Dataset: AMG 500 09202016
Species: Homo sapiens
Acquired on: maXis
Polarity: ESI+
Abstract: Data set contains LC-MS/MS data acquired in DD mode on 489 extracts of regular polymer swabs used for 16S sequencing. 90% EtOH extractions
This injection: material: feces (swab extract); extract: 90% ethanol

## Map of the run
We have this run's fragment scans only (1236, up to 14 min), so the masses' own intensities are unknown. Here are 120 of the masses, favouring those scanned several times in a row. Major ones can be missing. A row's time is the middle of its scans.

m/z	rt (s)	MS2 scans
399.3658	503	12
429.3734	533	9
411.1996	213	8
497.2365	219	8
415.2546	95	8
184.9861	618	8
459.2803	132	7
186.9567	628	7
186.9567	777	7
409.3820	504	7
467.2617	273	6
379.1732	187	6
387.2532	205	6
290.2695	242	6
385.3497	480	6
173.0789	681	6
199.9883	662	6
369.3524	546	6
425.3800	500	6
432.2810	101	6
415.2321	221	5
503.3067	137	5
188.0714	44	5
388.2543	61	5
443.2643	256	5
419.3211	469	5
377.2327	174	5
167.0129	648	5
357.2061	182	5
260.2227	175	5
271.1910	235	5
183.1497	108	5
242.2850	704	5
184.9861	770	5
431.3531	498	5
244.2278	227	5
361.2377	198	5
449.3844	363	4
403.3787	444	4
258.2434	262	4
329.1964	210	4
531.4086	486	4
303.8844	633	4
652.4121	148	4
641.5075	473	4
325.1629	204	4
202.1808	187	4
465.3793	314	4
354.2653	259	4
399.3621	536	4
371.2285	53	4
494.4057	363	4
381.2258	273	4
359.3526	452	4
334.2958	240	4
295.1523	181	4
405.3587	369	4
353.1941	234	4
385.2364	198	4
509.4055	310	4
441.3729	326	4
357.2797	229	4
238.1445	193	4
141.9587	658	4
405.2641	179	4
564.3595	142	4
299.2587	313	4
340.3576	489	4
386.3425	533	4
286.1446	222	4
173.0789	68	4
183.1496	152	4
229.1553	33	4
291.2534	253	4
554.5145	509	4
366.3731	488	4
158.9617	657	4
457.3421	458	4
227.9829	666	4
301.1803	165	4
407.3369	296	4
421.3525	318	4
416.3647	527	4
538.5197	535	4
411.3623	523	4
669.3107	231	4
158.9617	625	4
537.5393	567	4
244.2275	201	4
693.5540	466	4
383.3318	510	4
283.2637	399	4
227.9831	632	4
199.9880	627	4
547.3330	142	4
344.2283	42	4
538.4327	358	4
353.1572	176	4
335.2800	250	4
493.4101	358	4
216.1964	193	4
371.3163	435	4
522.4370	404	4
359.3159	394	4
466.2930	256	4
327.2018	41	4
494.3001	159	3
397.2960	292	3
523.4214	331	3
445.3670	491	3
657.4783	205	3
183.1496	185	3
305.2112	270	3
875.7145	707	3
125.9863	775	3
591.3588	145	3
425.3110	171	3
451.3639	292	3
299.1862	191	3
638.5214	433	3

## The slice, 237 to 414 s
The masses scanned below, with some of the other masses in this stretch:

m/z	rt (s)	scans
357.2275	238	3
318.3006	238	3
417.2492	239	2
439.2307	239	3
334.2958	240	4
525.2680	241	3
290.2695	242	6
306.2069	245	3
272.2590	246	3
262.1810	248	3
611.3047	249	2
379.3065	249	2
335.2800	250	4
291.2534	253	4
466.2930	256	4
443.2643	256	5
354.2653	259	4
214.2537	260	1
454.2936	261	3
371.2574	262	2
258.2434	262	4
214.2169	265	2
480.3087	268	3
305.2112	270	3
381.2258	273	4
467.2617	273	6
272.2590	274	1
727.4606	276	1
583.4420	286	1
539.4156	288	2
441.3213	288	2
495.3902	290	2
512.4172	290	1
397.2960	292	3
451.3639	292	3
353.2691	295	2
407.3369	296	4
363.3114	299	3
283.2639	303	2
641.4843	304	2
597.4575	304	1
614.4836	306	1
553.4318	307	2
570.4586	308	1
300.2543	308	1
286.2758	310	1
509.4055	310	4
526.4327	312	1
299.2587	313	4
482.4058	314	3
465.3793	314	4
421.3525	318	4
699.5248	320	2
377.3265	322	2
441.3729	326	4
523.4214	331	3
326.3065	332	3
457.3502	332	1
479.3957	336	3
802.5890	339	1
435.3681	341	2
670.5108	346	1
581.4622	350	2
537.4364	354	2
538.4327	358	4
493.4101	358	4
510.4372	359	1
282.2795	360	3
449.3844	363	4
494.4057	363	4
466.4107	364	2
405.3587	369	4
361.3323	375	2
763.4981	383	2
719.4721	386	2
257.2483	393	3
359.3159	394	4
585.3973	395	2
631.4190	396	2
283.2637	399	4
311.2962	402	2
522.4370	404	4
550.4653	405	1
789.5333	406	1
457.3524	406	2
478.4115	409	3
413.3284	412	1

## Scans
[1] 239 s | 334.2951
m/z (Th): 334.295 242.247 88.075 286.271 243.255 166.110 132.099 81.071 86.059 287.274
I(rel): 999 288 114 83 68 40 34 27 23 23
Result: Best ion formula, uncertain: C18H40NO4+. This scan alone may not settle the call. Estimated probability 0.79.
Peak formulas, by exact mass: 334.295: C18H40NO4+ (precursor) | 242.247: C15H32NO+ (loss of C3H8O3) | 88.075: C4H10NO+ | 86.059: C4H8NO+

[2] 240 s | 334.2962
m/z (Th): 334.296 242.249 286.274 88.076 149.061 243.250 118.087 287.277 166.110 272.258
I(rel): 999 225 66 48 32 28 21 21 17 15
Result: Best ion formula, uncertain: C18H40NO4+. This scan alone may not settle the call.

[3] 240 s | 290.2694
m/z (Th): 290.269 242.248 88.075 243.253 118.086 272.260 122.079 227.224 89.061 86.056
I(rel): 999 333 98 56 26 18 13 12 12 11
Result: Ion formula C16H36NO3+; adduct and structure open. This scan alone may not settle the call. Estimated probability 0.95.
Peak formulas, by exact mass: 290.269: C16H36NO3+ (precursor) | 242.248: C15H32NO+ (loss of CH4O2) | 118.086: C5H12NO2+ | 88.075: C4H10NO+

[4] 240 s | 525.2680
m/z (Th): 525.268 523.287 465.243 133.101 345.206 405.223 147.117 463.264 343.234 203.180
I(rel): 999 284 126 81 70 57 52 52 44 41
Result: Best ion formula, uncertain: C25H42NaO10+. This scan alone may not settle the call. Estimated probability 0.69.
Peak formulas, by exact mass: 525.268: C25H42NaO10+ (precursor) | 465.243: C23H38NaO8+ (loss of C2H4O2) | 463.264: C24H40NaO7+ (loss of CH2O3) | 405.223: C21H34NaO6+ | 203.180: C15H23+ | 147.117: C11H15+ | 133.101: C10H13+

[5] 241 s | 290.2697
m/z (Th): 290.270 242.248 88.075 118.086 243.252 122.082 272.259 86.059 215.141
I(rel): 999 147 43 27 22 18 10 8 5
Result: Ion C16H36NO3+, likely [M+H]+ of C16H35NO3; structure open. Estimated probability 0.81.
Peak formulas, by exact mass: 290.270: C16H36NO3+ (precursor) | 272.259: C16H34NO2+ (loss of H2O) | 242.248: C15H32NO+ (loss of CH4O2) | 122.082: C4H12NO3+ | 118.086: C5H12NO2+ | 88.075: C4H10NO+ | 86.059: C4H8NO+
Ranked candidates for C16H35NO3 [M+H]+: N,N-bis(2-hydroxyethyl)dodecan-1-amine oxide, CCCCCCCCCCCC[N+]([O-])(CCO)CCO, p=0.46 | something else, p=0.54

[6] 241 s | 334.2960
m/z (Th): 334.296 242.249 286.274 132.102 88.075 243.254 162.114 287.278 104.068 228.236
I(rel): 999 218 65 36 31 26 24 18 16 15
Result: Best ion formula, uncertain: C18H40NO4+. This scan alone may not settle the call. Estimated probability 0.79.
Peak formulas, by exact mass: 334.296: C18H40NO4+ (precursor) | 286.274: C17H36NO2+ (loss of CH4O2) | 242.249: C15H32NO+ (loss of C3H8O3) | 132.102: C6H14NO2+ | 88.075: C4H10NO+

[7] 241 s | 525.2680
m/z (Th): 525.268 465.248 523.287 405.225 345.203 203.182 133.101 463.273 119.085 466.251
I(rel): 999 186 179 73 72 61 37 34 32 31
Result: Best ion formula, uncertain: C25H42NaO10+. This scan alone may not settle the call. Estimated probability 0.75.
Peak formulas, by exact mass: 525.268: C25H42NaO10+ (precursor) | 465.248: C25H37O8+ | 345.203: C19H30NaO4+ | 133.101: C10H13+ | 119.085: C9H11+

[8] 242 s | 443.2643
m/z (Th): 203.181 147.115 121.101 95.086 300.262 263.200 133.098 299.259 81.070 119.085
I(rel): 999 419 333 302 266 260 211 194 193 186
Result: Ion formula C23H39O8+; adduct and structure open. This scan alone may not settle the call.

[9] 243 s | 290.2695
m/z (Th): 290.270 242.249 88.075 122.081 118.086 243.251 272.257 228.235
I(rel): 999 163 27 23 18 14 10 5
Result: Ion formula C16H36NO3+; adduct and structure open. This scan alone may not settle the call.

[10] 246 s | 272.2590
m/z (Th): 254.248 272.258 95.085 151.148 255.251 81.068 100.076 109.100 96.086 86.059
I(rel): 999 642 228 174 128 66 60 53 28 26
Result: Ion formula C16H34NO2+; adduct and structure open. Estimated probability 1.00.
Peak formulas, by exact mass: 272.258: C16H34NO2+ (precursor) | 254.248: C16H32NO+ (loss of H2O) | 109.100: C8H13+ | 100.076: C5H10NO+ | 95.085: C7H11+

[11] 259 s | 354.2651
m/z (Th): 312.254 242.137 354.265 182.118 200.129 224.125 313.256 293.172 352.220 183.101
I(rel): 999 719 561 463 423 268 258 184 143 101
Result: Ion formula C20H36NO4+; adduct and structure open. Estimated probability 1.00.
Peak formulas, by exact mass: 354.265: C20H36NO4+ (precursor) | 312.254: C18H34NO3+ (loss of C2H2O) | 242.137: C12H20NO4+ | 183.101: C10H15O3+ | 182.118: C10H16NO2+

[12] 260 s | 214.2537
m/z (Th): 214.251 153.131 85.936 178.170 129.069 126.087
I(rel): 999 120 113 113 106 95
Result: Best ion formula, uncertain: C14H32N+.

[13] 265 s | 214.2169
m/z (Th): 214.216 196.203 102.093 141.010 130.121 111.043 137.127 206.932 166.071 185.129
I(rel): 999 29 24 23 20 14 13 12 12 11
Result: Best ion formula, uncertain: C13H28NO+. This scan alone may not settle the call.

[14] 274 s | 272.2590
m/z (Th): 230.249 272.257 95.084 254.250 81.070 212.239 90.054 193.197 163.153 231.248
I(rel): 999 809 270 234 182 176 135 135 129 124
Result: Ion formula C16H34NO2+; adduct and structure open. Estimated probability 0.97.
Peak formulas, by exact mass: 272.257: C16H34NO2+ (precursor) | 230.249: C14H32NO+ (loss of C2H2O) | 90.054: C3H8NO2+ | 81.070: C6H9+

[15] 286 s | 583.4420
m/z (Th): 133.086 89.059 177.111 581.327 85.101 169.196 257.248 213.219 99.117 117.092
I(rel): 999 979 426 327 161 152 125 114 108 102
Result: [M+H]+ of C30H62O10: Polidocanol, CCCCCCCCCCCCOCCOCCOCCOCCOCCOCCOCCOCCOCCO, or an isomer much like it. Estimated probability 0.93.
Peak formulas, by exact mass: 257.248: C16H33O2+ | 177.111: C8H17O4+ | 133.086: C6H13O3+ | 99.117: C7H15+ | 89.059: C4H9O2+ | 85.101: C6H13+
Ranked candidates for C30H62O10 [M+H]+: Polidocanol, CCCCCCCCCCCCOCCOCCOCCOCCOCCOCCOCCOCCOCCO, p=0.48 | something else, p=0.52

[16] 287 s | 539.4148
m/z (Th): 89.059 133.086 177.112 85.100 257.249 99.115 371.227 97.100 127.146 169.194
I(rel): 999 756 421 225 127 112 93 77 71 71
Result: Ion C28H59O9+, likely [M+H]+ of C28H58O9; structure open. Estimated probability 0.97.
Peak formulas, by exact mass: 371.227: C16H35O9+ | 177.112: C8H17O4+ | 169.194: C12H25+ | 133.086: C6H13O3+ | 89.059: C4H9O2+
Ranked candidates for C28H58O9 [M+H]+: Octaethylene glycol monododecyl ether, CCCCCCCCCCCCOCCOCCOCCOCCOCCOCCOCCOCCO, p=0.50 | something else, p=0.50

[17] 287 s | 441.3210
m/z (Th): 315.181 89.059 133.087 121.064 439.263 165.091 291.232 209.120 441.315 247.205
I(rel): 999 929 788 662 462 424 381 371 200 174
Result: Ion C25H45O6+, likely [M+H]+ of C25H44O6; structure open. Estimated probability 0.93. Class: Benzene and substituted derivatives.
Peak formulas, by exact mass: 315.181: C16H27O6+ | 291.232: C19H31O2+ | 247.205: C17H27O+ | 165.091: C10H13O2+ | 121.064: C8H9O+
Ranked candidates for C25H44O6 [M+H]+: CCCCCCC(C)(C)c1ccc(OCCOCCOCCOCCOCCO)cc1, p=0.23 | CCCCCCCCCc1ccc(OCCOCCOCCOCCOCCO)cc1, p=0.22 | something else, p=0.55

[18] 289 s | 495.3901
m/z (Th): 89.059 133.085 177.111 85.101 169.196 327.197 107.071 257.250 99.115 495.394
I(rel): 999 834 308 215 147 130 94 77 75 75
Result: Level 3: related to the [M+H]+ ion of Laureth-5, CCCCCCCCCCCCOCCOCCOCCOCCOCCO, with +C4H8O2 (+88.0524 Da). So [M+H]+ of C26H54O8. The link is tentative.
Peak formulas, by exact mass: 495.394: C26H55O8+ (precursor) | 177.111: C8H17O4+ | 133.085: C6H13O3+ | 89.059: C4H9O2+ | 85.101: C6H13+

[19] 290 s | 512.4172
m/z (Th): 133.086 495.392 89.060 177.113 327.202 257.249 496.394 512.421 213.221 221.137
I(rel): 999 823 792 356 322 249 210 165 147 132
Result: Comes out with scan 18, and together they fit one molecule, C26H54O8, as [M+H]+ there and [M+NH4]+ here. [M+NH4]+ of C26H54O8; a weak lead is Dodecylheptaglycol, CCCCCCCCCCCCOCCOCCOCCOCCOCCOCCOCCO or something close to it. Estimated probability 0.66. Class: Organooxygen compounds.
Peak formulas, by exact mass: 512.421: C26H58NO8+ (precursor) | 327.202: C14H31O8+ | 221.137: C10H21O5+ | 213.221: C14H29O+ | 177.113: C8H17O4+ | 133.086: C6H13O3+ | 89.060: C4H9O2+

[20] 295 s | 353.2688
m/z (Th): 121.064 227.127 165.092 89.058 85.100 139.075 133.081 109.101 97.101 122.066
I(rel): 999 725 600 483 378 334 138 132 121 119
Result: Ion formula C21H37O4+; adduct and structure open. This scan alone may not settle the call. Estimated probability 0.97.
Peak formulas, by exact mass: 227.127: C12H19O4+ | 139.075: C8H11O2+ | 121.064: C8H9O+ | 109.101: C8H13+ | 97.101: C7H13+

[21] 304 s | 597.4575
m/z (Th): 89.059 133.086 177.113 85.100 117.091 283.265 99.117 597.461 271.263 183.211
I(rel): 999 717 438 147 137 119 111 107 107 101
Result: Ion C31H65O10+, likely [M+H]+ of C31H64O10; structure open. Estimated probability 0.97. Class: Organooxygen compounds.
Peak formulas, by exact mass: 597.461: C31H65O10+ (precursor) | 271.263: C17H35O2+ | 183.211: C13H27+ | 177.113: C8H17O4+ | 133.086: C6H13O3+ | 117.091: C6H13O2+ | 99.117: C7H15+ | 89.059: C4H9O2+
Ranked candidates for C31H64O10 [M+H]+: CCCCCCCCCCCCCOCCOCCOCCOCCOCCOCCOCCOCCOCCO, p=0.23 | CC(C)CCCCCCCCCCOCCOCCOCCOCCOCCOCCOCCOCCOCCO, p=0.04 | CCCCCCCCCCC(C)COCCOCCOCCOCCOCCOCCOCCOCCOCCO, p=0.03 | something else, p=0.70

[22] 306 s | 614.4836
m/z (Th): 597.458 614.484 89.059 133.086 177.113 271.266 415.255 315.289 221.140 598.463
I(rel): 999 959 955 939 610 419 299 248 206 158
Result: Comes out with scan 21, and the two masses fit one molecule, C31H64O10, as [M+H]+ there and [M+NH4]+ here. So this ion is probably C31H68NO10+.
Peak formulas, by exact mass: 614.484: C31H68NO10+ (precursor) | 597.458: C31H65O10+ (loss of NH3) | 415.255: C18H39O10+ | 315.289: C19H39O3+ | 221.140: C13H19NO2+• | 177.113: C8H17O4+ | 133.086: C6H13O3+ | 89.059: C4H9O2+

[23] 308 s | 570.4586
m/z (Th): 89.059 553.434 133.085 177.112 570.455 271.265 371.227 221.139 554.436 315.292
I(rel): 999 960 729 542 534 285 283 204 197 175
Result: Ion C29H64NO9+, likely [M+NH4]+ of C29H60O9; structure open. Estimated probability 0.95.
Peak formulas, by exact mass: 570.455: C29H64NO9+ (precursor) | 371.227: C16H35O9+ | 221.139: C10H21O5+ | 177.112: C8H17O4+ | 133.085: C6H13O3+ | 89.059: C4H9O2+
Ranked candidates for C29H60O9 [M+NH4]+: CCCCCCCCCCCCCOCCOCCOCCOCCOCCOCCOCCOCCO, p=0.33 | CC(C)CCCCCCCCCCOCCOCCOCCOCCOCCOCCOCCOCCO, p=0.07 | something else, p=0.60

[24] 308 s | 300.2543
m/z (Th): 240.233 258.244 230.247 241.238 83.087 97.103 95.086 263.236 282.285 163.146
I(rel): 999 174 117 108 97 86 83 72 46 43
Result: Precursor loses C2H2O to 258.244, C2H4O2 to 240.233. By mass alone: 95.086 C7H11+. Tentative formulas, best first: C17H34NO3+ 0.28. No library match.

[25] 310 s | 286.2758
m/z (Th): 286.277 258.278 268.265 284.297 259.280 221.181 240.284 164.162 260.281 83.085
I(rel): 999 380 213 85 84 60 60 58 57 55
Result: Precursor loses H2O to 268.265. By mass alone: 83.085 C6H11+. No formula scored well. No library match.

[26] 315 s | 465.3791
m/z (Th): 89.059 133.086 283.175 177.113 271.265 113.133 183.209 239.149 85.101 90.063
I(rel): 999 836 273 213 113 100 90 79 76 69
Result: Ion C25H53O7+, likely [M+H]+ of C25H52O7; structure open. Estimated probability 0.97. Class: Organooxygen compounds.
Peak formulas, by exact mass: 283.175: C12H27O7+ | 239.149: C10H23O6+ | 113.133: C8H17+ | 85.101: C6H13+

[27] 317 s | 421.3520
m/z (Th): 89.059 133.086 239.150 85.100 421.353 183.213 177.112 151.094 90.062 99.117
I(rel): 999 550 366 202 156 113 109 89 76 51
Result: Ion C23H49O6+, likely [M+H]+ of C23H48O6; structure open. This scan alone may not settle the call. Estimated probability 0.91.
Peak formulas, by exact mass: 421.353: C23H49O6+ (precursor) | 99.117: C7H15+ | 85.100: C6H13+
Ranked candidates for C23H48O6 [M+H]+: 2-[2-[2-[2-(2-tridecoxyethoxy)ethoxy]ethoxy]ethoxy]ethanol, CCCCCCCCCCCCCOCCOCCOCCOCCOCCO, p=0.44 | something else, p=0.56

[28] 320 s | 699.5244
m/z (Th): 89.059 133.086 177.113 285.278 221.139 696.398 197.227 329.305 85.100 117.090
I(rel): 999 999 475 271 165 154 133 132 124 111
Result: Ion C36H75O12+, likely [M+H]+ of C36H74O12; structure open. Estimated probability 0.94.
Peak formulas, by exact mass: 329.305: C20H41O3+ | 285.278: C18H37O2+ | 221.139: C10H21O5+ | 197.227: C14H29+ | 177.113: C8H17O4+ | 133.086: C6H13O3+ | 117.090: C6H13O2+ | 89.059: C4H9O2+ | 85.100: C6H13+
Ranked candidates for C36H74O12 [M+H]+: CCCCCCCCCCCCCCOCCOCCOCCOCCOCCOCCOCCOCCOCCOCCOCCO, p=0.47 | something else, p=0.53

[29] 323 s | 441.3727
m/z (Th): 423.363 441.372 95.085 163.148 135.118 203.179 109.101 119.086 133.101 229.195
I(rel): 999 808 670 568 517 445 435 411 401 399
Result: Ion formula C30H49O2+; adduct and structure open. Estimated probability 1.00.
Peak formulas, by exact mass: 441.372: C30H49O2+ (precursor) | 423.363: C30H47O+ (loss of H2O) | 229.195: C17H25+ | 203.179: C15H23+ | 163.148: C12H19+ | 135.118: C10H15+ | 133.101: C10H13+ | 119.086: C9H11+ | 109.101: C8H13+ | 95.085: C7H11+

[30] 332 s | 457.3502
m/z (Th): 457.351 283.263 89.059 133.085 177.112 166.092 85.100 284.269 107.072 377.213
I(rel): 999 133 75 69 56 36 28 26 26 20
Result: Ion C24H50NaO6+, likely [M+Na]+ of C24H50O6; structure open. This ion alone may not settle the call. Estimated probability 0.92.
Peak formulas, by exact mass: 457.351: C24H50NaO6+ (precursor) | 283.263: C18H35O2+ | 85.100: C6H13+

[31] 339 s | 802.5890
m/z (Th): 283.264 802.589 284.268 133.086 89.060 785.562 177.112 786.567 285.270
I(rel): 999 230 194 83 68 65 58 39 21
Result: Ion C40H84NO14+, likely [M+NH4]+ of C40H80O14; structure open. Estimated probability 0.96. Class: Fatty Acyls.
Peak formulas, by exact mass: 802.589: C40H84NO14+ (precursor) | 785.562: C40H81O14+ (loss of NH3) | 283.264: C18H35O2+ | 177.112: C8H17O4+ | 133.086: C6H13O3+ | 89.060: C4H9O2+
Ranked candidates for C40H80O14 [M+NH4]+: CCCCCCCCCCCCCCCC(=O)OCCOCCOCCOCCOCCOCCOCCOCCOCCOCCOCCOCCO, p=0.56 | something else, p=0.44

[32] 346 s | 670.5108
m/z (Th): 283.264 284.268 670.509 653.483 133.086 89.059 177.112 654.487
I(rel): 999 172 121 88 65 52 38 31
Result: Ion C34H72NO11+, likely [M+NH4]+ of C34H68O11; structure open. Estimated probability 0.98.
Peak formulas, by exact mass: 670.509: C34H72NO11+ (precursor) | 653.483: C34H69O11+ (loss of NH3) | 283.264: C18H35O2+ | 133.086: C6H13O3+ | 89.059: C4H9O2+
Ranked candidates for C34H68O11 [M+NH4]+: CCCCCCCCCCCCCCCC(=O)OCCOCCOCCOCCOCCOCCOCCOCCOCCO, p=0.62 | something else, p=0.38

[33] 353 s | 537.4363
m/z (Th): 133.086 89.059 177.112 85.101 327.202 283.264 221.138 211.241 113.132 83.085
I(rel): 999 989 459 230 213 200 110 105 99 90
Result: Ion C29H61O8+, likely [M+H]+ of C29H60O8; structure open. Estimated probability 0.98.
Peak formulas, by exact mass: 327.202: C14H31O8+ | 283.264: C18H35O2+ | 211.241: C15H31+ | 113.132: C8H17+ | 85.101: C6H13+ | 83.085: C6H11+
Ranked candidates for C29H60O8 [M+H]+: CCCCCCCCCCCCCCCOCCOCCOCCOCCOCCOCCOCCO, p=0.37 | CC(C)CCCC(C)CCCC(C)CCOCCOCCOCCOCCOCCOCCOCCO, p=0.03 | something else, p=0.60

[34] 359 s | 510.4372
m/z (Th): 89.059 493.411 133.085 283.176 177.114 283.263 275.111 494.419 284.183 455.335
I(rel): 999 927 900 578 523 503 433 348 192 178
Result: Best ion formula, uncertain: C27H60NO7+. Estimated probability 0.58.
Peak formulas, by exact mass: 493.411: C27H57O7+ (loss of NH3) | 283.176: C12H27O7+

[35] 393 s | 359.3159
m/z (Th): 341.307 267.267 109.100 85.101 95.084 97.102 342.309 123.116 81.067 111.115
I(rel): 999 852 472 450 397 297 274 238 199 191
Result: Ion formula C21H43O4+; adduct and structure open. This scan alone may not settle the call.

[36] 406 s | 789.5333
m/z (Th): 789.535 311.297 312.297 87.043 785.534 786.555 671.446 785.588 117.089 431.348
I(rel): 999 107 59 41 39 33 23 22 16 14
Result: By mass alone: 87.043 C4H7O2+. No formula scored well. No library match.

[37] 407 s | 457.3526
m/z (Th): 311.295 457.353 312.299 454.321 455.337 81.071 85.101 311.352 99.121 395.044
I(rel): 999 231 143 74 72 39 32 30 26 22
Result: Tentative formulas, best first: C27H45N4O2+ 0.57. The first would be C27H44N4O2 as [M+H]+. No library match.

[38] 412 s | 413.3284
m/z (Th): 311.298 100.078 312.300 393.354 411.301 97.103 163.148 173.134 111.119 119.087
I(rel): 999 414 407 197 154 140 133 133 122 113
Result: By mass alone: 163.148 C12H19+. No formula scored well. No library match.

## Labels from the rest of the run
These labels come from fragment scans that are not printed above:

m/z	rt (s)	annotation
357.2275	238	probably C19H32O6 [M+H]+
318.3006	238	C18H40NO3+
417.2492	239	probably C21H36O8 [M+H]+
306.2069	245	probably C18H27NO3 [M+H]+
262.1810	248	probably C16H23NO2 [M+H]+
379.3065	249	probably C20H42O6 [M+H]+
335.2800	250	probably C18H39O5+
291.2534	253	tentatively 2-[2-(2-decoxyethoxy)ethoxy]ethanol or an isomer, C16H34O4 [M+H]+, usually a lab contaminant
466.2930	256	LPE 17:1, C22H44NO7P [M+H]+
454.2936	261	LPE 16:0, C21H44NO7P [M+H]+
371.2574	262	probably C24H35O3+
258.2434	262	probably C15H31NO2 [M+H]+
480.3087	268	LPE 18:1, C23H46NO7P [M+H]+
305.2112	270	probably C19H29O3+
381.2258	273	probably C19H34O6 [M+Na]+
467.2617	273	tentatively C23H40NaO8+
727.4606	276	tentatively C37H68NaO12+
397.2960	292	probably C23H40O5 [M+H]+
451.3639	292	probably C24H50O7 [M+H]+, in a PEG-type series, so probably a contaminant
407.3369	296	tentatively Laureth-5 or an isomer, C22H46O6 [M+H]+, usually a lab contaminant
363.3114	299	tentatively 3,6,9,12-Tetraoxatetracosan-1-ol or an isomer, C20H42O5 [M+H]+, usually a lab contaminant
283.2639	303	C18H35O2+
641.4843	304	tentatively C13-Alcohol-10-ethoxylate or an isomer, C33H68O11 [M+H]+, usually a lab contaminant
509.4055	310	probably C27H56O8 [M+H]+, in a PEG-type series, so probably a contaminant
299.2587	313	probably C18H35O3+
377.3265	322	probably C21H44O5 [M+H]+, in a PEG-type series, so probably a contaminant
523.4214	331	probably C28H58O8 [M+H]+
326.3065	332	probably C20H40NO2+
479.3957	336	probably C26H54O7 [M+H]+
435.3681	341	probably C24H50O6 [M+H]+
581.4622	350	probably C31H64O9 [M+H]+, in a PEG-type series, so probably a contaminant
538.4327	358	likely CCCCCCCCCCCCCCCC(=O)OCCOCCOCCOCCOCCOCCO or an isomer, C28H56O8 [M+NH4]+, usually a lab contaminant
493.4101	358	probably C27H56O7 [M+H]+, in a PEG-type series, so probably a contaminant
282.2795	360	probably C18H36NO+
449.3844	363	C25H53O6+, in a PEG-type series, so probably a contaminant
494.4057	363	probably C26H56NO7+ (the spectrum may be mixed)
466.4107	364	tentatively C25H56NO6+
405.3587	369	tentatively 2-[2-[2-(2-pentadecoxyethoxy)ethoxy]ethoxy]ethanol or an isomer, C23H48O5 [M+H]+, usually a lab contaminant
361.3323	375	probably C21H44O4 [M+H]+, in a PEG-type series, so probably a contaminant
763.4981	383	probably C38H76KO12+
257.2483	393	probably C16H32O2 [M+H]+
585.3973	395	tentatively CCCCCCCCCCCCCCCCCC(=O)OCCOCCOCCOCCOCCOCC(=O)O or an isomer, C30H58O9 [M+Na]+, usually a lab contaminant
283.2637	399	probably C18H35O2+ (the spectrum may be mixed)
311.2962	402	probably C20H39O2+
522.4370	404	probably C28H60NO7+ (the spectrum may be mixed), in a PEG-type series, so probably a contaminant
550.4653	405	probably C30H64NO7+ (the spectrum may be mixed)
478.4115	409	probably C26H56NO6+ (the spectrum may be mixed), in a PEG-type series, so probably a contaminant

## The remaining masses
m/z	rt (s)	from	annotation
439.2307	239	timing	probably [M+Na]+ of the molecule that gives 417.2492 (C21H36O8)
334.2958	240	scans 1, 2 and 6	tentatively C18H40NO4+
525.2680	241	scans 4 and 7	tentatively C25H42NaO10+
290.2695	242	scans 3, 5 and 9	probably C16H35NO3 [M+H]+
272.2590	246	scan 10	C16H34NO2+
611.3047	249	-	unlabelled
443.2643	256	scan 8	probably C23H39O8+
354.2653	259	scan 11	C20H36NO4+
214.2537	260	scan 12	tentatively C14H32N+
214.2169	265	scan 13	tentatively C13H28NO+
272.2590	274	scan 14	C16H34NO2+
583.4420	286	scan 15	Polidocanol or an isomer, C30H62O10 [M+H]+, usually a lab contaminant
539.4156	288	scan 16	probably C28H58O9 [M+H]+, in a PEG-type series, so probably a contaminant
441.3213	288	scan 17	probably C25H44O6 [M+H]+
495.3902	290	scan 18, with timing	probably [M+H]+ of the molecule that gives 512.4172 (tentatively Dodecylheptaglycol or an isomer), usually a lab contaminant
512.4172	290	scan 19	tentatively Dodecylheptaglycol or an isomer, C26H54O8 [M+NH4]+, usually a lab contaminant
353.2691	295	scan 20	probably C21H37O4+
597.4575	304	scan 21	probably C31H64O10 [M+H]+, in a PEG-type series, so probably a contaminant
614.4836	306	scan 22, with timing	probably [M+NH4]+ of the molecule that gives 597.4575 (C31H64O10), in a PEG-type series, so probably a contaminant
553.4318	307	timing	probably [M+H]+ of the molecule that gives 570.4586 (C29H60O9)
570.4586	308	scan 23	probably C29H60O9 [M+NH4]+
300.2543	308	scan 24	unlabelled
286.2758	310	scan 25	unlabelled
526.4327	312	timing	probably [M+NH4]+ of the molecule that gives 509.4055 (C27H56O8), in a PEG-type series, so probably a contaminant
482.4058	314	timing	probably [M+NH4]+ of the molecule that gives 465.3793 (C25H52O7), in a PEG-type series, so probably a contaminant
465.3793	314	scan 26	probably C25H52O7 [M+H]+, in a PEG-type series, so probably a contaminant
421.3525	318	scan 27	probably C23H48O6 [M+H]+, in a PEG-type series, so probably a contaminant
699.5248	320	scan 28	probably C36H74O12 [M+H]+
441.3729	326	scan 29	C30H49O2+
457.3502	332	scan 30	probably C24H50O6 [M+Na]+
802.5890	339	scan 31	probably C40H80O14 [M+NH4]+
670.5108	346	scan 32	probably C34H68O11 [M+NH4]+
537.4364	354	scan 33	probably C29H60O8 [M+H]+, in a PEG-type series, so probably a contaminant
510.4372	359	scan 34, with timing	probably [M+NH4]+ of the molecule that gives 493.4101 (C27H56O7), in a PEG-type series, so probably a contaminant
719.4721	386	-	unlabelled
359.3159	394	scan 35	probably C21H43O4+
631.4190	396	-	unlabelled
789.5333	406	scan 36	unlabelled
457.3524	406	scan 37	unlabelled
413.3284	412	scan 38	unlabelled

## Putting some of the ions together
- At 239 s, 2 masses probably come from one molecule, C21H36O8: 417.2492 [M+H]+ and 439.2307 [M+Na]+.
- At 290 s, 2 masses probably come from one molecule, tentatively Dodecylheptaglycol or an isomer (C26H54O8), usually a lab contaminant: 512.4172 [M+NH4]+ and 495.3902 [M+H]+.
- At 304 s, 2 masses probably come from one molecule, C31H64O10, in a PEG-type series, so probably a contaminant: 597.4575 [M+H]+ and 614.4836 [M+NH4]+.
- At 308 s, 2 masses probably come from one molecule, C29H60O9: 570.4586 [M+NH4]+ and 553.4318 [M+H]+.
- At 310 s, 2 masses probably come from one molecule, C27H56O8, in a PEG-type series, so probably a contaminant: 509.4055 [M+H]+ and 526.4327 [M+NH4]+.
- At 314 s, 2 masses probably come from one molecule, C25H52O7, in a PEG-type series, so probably a contaminant: 465.3793 [M+H]+ and 482.4058 [M+NH4]+.
- At 358 s, 2 masses probably come from one molecule, C27H56O7, in a PEG-type series, so probably a contaminant: 493.4101 [M+H]+ and 510.4372 [M+NH4]+.